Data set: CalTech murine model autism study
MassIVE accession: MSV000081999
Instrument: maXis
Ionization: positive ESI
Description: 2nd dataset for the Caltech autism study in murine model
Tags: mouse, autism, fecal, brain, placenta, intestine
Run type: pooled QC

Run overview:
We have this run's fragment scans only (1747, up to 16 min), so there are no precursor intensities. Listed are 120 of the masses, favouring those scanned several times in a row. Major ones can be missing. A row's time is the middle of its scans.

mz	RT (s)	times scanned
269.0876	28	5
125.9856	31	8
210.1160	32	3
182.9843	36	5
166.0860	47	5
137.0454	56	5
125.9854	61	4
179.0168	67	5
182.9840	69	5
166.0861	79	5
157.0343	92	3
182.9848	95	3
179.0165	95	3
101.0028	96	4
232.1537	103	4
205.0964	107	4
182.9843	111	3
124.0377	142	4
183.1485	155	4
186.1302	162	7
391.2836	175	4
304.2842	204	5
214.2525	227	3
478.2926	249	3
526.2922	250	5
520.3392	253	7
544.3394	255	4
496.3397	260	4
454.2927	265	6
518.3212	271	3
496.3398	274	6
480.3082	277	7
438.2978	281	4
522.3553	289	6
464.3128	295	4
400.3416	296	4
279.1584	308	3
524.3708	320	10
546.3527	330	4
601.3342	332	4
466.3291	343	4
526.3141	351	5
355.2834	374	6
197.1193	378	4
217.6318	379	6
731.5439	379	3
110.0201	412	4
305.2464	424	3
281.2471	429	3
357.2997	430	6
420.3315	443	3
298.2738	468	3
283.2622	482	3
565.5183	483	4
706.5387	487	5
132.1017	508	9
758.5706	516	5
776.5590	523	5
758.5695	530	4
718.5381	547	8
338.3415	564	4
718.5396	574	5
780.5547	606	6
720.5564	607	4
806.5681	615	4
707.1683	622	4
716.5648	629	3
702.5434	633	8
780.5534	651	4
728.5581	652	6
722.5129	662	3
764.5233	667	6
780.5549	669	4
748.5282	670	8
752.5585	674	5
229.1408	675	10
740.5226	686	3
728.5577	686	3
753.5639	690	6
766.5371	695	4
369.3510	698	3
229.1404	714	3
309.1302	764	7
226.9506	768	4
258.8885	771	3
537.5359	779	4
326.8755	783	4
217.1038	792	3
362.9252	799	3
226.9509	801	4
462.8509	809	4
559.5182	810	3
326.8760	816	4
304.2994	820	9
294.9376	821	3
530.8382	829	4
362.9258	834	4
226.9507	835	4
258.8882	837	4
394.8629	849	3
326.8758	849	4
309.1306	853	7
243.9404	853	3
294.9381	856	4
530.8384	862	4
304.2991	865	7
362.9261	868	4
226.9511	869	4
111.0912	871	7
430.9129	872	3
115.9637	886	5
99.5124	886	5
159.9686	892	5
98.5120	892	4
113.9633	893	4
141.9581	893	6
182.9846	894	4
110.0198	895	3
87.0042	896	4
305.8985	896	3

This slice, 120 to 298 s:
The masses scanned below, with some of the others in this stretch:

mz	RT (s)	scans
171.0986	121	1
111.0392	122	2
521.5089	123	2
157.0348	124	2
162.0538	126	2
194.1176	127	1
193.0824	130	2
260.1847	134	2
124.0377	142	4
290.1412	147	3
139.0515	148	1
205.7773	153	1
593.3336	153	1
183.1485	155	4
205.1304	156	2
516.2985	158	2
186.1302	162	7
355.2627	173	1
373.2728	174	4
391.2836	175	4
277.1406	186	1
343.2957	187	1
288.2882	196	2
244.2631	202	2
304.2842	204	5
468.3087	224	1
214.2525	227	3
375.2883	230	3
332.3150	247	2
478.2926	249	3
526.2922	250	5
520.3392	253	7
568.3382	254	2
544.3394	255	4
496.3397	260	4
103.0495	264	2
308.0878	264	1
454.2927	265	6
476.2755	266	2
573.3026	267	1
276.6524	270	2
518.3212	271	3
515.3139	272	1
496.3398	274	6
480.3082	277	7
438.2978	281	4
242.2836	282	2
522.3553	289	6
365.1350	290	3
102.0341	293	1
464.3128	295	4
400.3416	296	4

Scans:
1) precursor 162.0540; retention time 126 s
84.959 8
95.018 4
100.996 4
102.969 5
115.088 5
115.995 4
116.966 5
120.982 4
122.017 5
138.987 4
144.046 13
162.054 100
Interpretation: Best ion formula, uncertain: C9H8NO2+. A better scan would help confirm this.

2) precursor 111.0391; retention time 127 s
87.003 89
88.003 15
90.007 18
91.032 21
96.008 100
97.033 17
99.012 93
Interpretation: Neutral losses: HF to 91.032. Formula: undetermined. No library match.

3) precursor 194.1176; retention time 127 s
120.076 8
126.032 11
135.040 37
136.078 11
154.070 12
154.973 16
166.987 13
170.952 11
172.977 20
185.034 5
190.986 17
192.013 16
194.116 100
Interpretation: Best ion formula, uncertain: C11H16NO2+.

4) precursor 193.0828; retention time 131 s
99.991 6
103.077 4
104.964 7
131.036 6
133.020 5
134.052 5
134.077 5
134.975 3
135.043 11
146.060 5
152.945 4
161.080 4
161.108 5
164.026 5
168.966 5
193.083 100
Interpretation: Ion formula C9H14NaO3+; adduct and structure open. Another ion of the same compound would help confirm this.

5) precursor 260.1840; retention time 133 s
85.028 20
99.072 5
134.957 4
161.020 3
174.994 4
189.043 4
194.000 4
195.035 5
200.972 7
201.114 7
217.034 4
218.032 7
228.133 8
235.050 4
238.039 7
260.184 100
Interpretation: Ion formula C13H26NO4+; adduct and structure open. A better scan would help confirm this.

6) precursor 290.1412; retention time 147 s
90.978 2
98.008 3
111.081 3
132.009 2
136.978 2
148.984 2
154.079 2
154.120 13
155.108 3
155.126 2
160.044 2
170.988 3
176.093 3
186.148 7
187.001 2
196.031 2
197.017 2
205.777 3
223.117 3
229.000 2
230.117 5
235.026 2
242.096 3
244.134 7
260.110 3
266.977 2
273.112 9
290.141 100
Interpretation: Neutral losses: CH2O2 to 244.134. Low-mass fragments fit 111.081 C7H11O+. Formula: undetermined. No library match.

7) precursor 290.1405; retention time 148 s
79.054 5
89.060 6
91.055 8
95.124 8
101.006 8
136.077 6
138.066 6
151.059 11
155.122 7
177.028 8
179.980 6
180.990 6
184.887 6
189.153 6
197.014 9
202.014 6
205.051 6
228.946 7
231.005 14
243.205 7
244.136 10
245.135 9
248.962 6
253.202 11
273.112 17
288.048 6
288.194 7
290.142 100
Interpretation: Neutral losses: NH3 to 273.112, CH2O2 to 244.136. Low-mass fragments fit 91.055 C7H7+, 89.060 C4H9O2+. Possible markers: 91.055 (benzyl or tropylium), 89.060 (polyethylene glycol unit). Formula: undetermined. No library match.

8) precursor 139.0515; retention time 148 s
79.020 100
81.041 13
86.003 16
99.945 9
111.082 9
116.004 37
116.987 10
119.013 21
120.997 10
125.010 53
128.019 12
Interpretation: Best ion formula, uncertain: C9H8Na+. Another ion of the same compound would help confirm this. Some main peaks are unassigned, so the spectrum may be mixed.

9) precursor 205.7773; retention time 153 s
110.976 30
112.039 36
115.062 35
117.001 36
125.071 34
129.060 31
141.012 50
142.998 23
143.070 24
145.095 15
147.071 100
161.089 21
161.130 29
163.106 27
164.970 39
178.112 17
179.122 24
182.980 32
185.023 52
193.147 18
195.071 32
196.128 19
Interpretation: Formula: undetermined. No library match.

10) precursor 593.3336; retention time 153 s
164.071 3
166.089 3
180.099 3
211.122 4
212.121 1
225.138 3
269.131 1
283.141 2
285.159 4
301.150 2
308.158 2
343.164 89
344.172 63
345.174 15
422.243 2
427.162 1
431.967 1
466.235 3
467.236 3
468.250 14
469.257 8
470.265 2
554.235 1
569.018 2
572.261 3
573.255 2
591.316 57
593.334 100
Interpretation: C33H45N4O6+; most likely C33H44N4O6 as [M+H]+. No structure assigned.
Chance of each structure for C33H44N4O6 [M+H]+: 0.12 CCC1=C(C)C(=O)NC1CC1=NC(=Cc2[nH]c(CC3NC(=O)C(CC)C3C)c(C)c2CCC(=O)O)C(CCC(=O)O)=C1C (in silico) | 0.04 CCC=C(C)C(Cc1[nH]c(C=C2N=C(CC3NC(=O)C(C)=C3CC)C(C)=C2CCC(=O)O)c(CCC(=O)O)c1C)NC=O | 0.84 none of these
Fragment ions: 593.334 = C33H45N4O6+ (precursor) | 469.257 = C28H37O6+ | 343.164 = C19H23N2O4+ | 285.159 = C17H21N2O2+ | 211.122 = C14H15N2+

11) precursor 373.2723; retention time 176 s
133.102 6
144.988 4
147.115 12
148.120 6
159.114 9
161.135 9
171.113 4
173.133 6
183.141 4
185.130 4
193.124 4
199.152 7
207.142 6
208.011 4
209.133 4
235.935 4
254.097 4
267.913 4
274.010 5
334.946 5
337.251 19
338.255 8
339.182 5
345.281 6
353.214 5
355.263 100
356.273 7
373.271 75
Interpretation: Ion formula C24H37O3+; adduct and structure open.
Fragment ions: 373.271 = C24H37O3+ (precursor) | 355.263 = C24H35O2+ | 345.281 = C23H37O2+ | 337.251 = C24H33O+ | 173.133 = C13H17+

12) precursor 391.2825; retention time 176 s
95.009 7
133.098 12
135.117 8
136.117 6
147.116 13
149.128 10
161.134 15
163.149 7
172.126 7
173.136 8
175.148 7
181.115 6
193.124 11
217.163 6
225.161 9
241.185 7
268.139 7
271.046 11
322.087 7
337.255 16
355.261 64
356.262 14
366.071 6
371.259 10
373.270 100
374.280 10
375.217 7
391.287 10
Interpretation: Ion formula C24H39O4+; adduct and structure open. Class: Steroids and steroid derivatives.
Fragment ions: 391.287 = C24H39O4+ (precursor) | 373.270 = C24H37O3+ | 355.261 = C24H35O2+ | 337.255 = C24H33O+ | 175.148 = C13H19+ | 163.149 = C12H19+ | 147.116 = C11H15+ | 135.117 = C10H15+

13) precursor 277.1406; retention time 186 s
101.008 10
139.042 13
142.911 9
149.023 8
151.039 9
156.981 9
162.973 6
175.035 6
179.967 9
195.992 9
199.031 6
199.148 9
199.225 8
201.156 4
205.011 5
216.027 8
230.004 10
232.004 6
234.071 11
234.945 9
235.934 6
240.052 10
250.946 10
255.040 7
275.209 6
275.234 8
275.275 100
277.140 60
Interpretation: Best ion formula, uncertain: C14H22NaO4+. Another ion of the same compound would help confirm this. Some main peaks are unassigned, so the spectrum may be mixed.

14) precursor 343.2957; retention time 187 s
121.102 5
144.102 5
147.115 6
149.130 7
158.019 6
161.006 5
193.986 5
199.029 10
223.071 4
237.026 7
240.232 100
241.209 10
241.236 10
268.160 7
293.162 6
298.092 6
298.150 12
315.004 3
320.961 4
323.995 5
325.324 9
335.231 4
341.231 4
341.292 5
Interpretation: Ion formula C19H39N2O3+; adduct and structure open. Class: Carboxylic acids and derivatives.
Fragment ions: 240.232 = C15H30NO+ | 144.102 = C7H14NO2+ | 121.102 = C9H13+

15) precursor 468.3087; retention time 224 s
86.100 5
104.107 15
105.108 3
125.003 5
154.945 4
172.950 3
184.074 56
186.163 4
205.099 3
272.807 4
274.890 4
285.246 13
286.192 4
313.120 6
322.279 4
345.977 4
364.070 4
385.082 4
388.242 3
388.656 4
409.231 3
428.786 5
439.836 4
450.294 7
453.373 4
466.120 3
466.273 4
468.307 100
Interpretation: Ion formula C22H47NO7P+; adduct and structure open.
Fragment ions: 468.307 = C22H47NO7P+ (precursor) | 450.294 = C22H45NO6P+ | 409.231 = C19H38O7P+ | 205.099 = C9H18O3P+ | 184.074 = C5H15NO4P+ | 104.107 = C5H14NO+

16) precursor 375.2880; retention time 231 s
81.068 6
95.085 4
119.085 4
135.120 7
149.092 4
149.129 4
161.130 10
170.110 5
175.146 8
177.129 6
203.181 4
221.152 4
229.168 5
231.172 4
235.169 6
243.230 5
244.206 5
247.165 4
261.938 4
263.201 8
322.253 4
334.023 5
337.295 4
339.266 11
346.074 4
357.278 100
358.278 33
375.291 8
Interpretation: Ion formula C24H39O3+; adduct and structure open. Class: Steroids and steroid derivatives.
Fragment ions: 375.291 = C24H39O3+ (precursor) | 357.278 = C24H37O2+ | 339.266 = C24H35O+ | 263.201 = C17H27O2+ | 243.230 = C15H31O2+ | 235.169 = C15H23O2+ | 175.146 = C13H19+

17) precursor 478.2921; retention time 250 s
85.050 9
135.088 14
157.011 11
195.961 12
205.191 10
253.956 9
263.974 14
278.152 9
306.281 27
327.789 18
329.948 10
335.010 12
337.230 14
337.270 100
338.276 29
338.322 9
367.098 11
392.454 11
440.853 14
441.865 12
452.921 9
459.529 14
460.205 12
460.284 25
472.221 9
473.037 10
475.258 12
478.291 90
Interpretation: [M+H]+ of LPE 18:2, C23H44NO7P (rule-based lipid annotation).
Fragment ions: 478.291 = C23H45NO7P+ (precursor) | 460.284 = C23H43NO6P+ | 306.281 = C20H36NO+ | 278.152 = C12H25NO4P+

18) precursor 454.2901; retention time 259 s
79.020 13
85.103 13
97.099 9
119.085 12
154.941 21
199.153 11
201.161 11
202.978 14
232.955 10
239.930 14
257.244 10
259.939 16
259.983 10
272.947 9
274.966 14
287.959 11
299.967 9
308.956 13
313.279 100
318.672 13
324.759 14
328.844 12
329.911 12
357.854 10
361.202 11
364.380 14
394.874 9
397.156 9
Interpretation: Ion formula C21H45NO7P+; adduct and structure open. A better scan would help confirm this. Some main peaks are unassigned, so the spectrum may be mixed.

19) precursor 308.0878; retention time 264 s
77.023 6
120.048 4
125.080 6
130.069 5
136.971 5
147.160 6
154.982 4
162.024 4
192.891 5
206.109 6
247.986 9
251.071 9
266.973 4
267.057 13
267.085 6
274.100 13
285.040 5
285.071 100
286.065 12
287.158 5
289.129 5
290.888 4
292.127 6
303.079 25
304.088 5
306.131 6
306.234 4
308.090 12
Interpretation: Neutral losses: H2S to 274.100. Low-mass fragments fit 77.023 C2H5O3+. Formula: undetermined. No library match.

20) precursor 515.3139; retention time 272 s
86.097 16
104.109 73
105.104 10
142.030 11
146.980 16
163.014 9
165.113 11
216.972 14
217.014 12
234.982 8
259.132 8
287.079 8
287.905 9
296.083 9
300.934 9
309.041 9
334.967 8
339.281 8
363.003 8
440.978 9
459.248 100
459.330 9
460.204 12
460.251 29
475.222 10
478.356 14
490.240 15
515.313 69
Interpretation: Neutral losses: C4H8 to 459.248. Low-mass fragments fit 86.097 C5H12N+. Possible markers: 86.097 (leucine or isoleucine immonium). Formula: undetermined. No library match.

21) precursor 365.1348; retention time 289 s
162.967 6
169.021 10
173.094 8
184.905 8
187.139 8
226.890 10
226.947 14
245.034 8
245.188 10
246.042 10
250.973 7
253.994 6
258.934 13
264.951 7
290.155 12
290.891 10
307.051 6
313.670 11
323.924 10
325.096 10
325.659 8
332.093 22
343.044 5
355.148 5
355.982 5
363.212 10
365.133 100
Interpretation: Best ion formula, uncertain: C20H22NaO5+. Another ion of the same compound would help confirm this.

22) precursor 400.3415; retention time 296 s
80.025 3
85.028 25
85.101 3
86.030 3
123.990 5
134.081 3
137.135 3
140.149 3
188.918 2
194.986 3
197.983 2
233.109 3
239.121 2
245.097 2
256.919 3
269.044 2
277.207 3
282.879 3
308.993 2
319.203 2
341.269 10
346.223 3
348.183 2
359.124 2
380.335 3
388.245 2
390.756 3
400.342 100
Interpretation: Ion formula C23H46NO4+; adduct and structure open. Class: Fatty Acyls.
Fragment ions: 400.342 = C23H46NO4+ (precursor) | 341.269 = C20H37O4+ | 134.081 = C5H12NO3+ | 85.101 = C6H13+ | 85.028 = C4H5O2+

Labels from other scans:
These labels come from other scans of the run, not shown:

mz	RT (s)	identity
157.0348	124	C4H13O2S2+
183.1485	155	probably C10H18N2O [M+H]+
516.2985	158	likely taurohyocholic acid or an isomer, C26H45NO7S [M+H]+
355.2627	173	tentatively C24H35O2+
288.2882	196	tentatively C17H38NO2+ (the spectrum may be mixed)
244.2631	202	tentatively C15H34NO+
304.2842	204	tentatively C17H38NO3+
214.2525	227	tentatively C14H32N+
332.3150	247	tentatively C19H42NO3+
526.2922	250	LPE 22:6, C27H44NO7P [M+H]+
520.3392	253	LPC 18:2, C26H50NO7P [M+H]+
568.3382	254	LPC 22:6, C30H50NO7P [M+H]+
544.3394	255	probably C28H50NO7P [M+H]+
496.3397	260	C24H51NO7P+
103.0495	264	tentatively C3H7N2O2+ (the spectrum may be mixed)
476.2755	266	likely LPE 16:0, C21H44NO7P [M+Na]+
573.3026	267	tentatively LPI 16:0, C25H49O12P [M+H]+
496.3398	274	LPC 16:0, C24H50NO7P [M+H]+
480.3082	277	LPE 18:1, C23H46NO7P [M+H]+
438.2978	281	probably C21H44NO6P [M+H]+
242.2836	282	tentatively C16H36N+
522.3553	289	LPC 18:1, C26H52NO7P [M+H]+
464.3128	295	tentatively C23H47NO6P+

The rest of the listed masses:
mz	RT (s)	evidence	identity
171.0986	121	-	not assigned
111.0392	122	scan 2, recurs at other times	not assigned (perhaps background, or a peak's tail)
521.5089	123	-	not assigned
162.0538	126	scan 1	tentatively C9H8NO2+
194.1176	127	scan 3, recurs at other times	tentatively C11H16NO2+ (perhaps background, or a peak's tail)
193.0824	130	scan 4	probably C9H14NaO3+
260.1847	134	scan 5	probably C13H26NO4+
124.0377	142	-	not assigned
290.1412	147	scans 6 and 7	not assigned
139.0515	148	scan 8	tentatively C9H8Na+ (the spectrum may be mixed)
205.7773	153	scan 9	not assigned
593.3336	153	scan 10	probably C33H44N4O6 [M+H]+
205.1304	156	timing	probably [M+Na]+ of the molecule that gives 183.1485 (C10H18N2O)
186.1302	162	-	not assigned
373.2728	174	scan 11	C24H37O3+
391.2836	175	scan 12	C24H39O4+
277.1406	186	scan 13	tentatively C14H22NaO4+ (the spectrum may be mixed)
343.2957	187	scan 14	C19H39N2O3+
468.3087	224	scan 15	C22H47NO7P+
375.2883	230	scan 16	C24H39O3+
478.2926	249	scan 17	LPE 18:2, C23H44NO7P [M+H]+
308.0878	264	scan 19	not assigned
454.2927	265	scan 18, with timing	probably [M+H]+ of the molecule that gives 476.2755 (likely LPE 16:0)
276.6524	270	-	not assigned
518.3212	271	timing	probably [M+Na]+ of the molecule that gives 496.3398 (LPC 16:0)
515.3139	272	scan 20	not assigned
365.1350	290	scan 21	tentatively C20H22NaO5+
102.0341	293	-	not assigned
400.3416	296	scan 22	C23H46NO4+

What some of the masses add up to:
- At 155 s, 2 masses probably come from one molecule, C10H18N2O: 183.1485 [M+H]+ and 205.1304 [M+Na]+.
- At 266 s, 2 masses probably come from one molecule, likely LPE 16:0 (C21H44NO7P): 476.2755 [M+Na]+ and 454.2927 [M+H]+.
- At 274 s, 2 masses probably come from one molecule, LPC 16:0 (C24H50NO7P): 496.3398 [M+H]+ and 518.3212 [M+Na]+.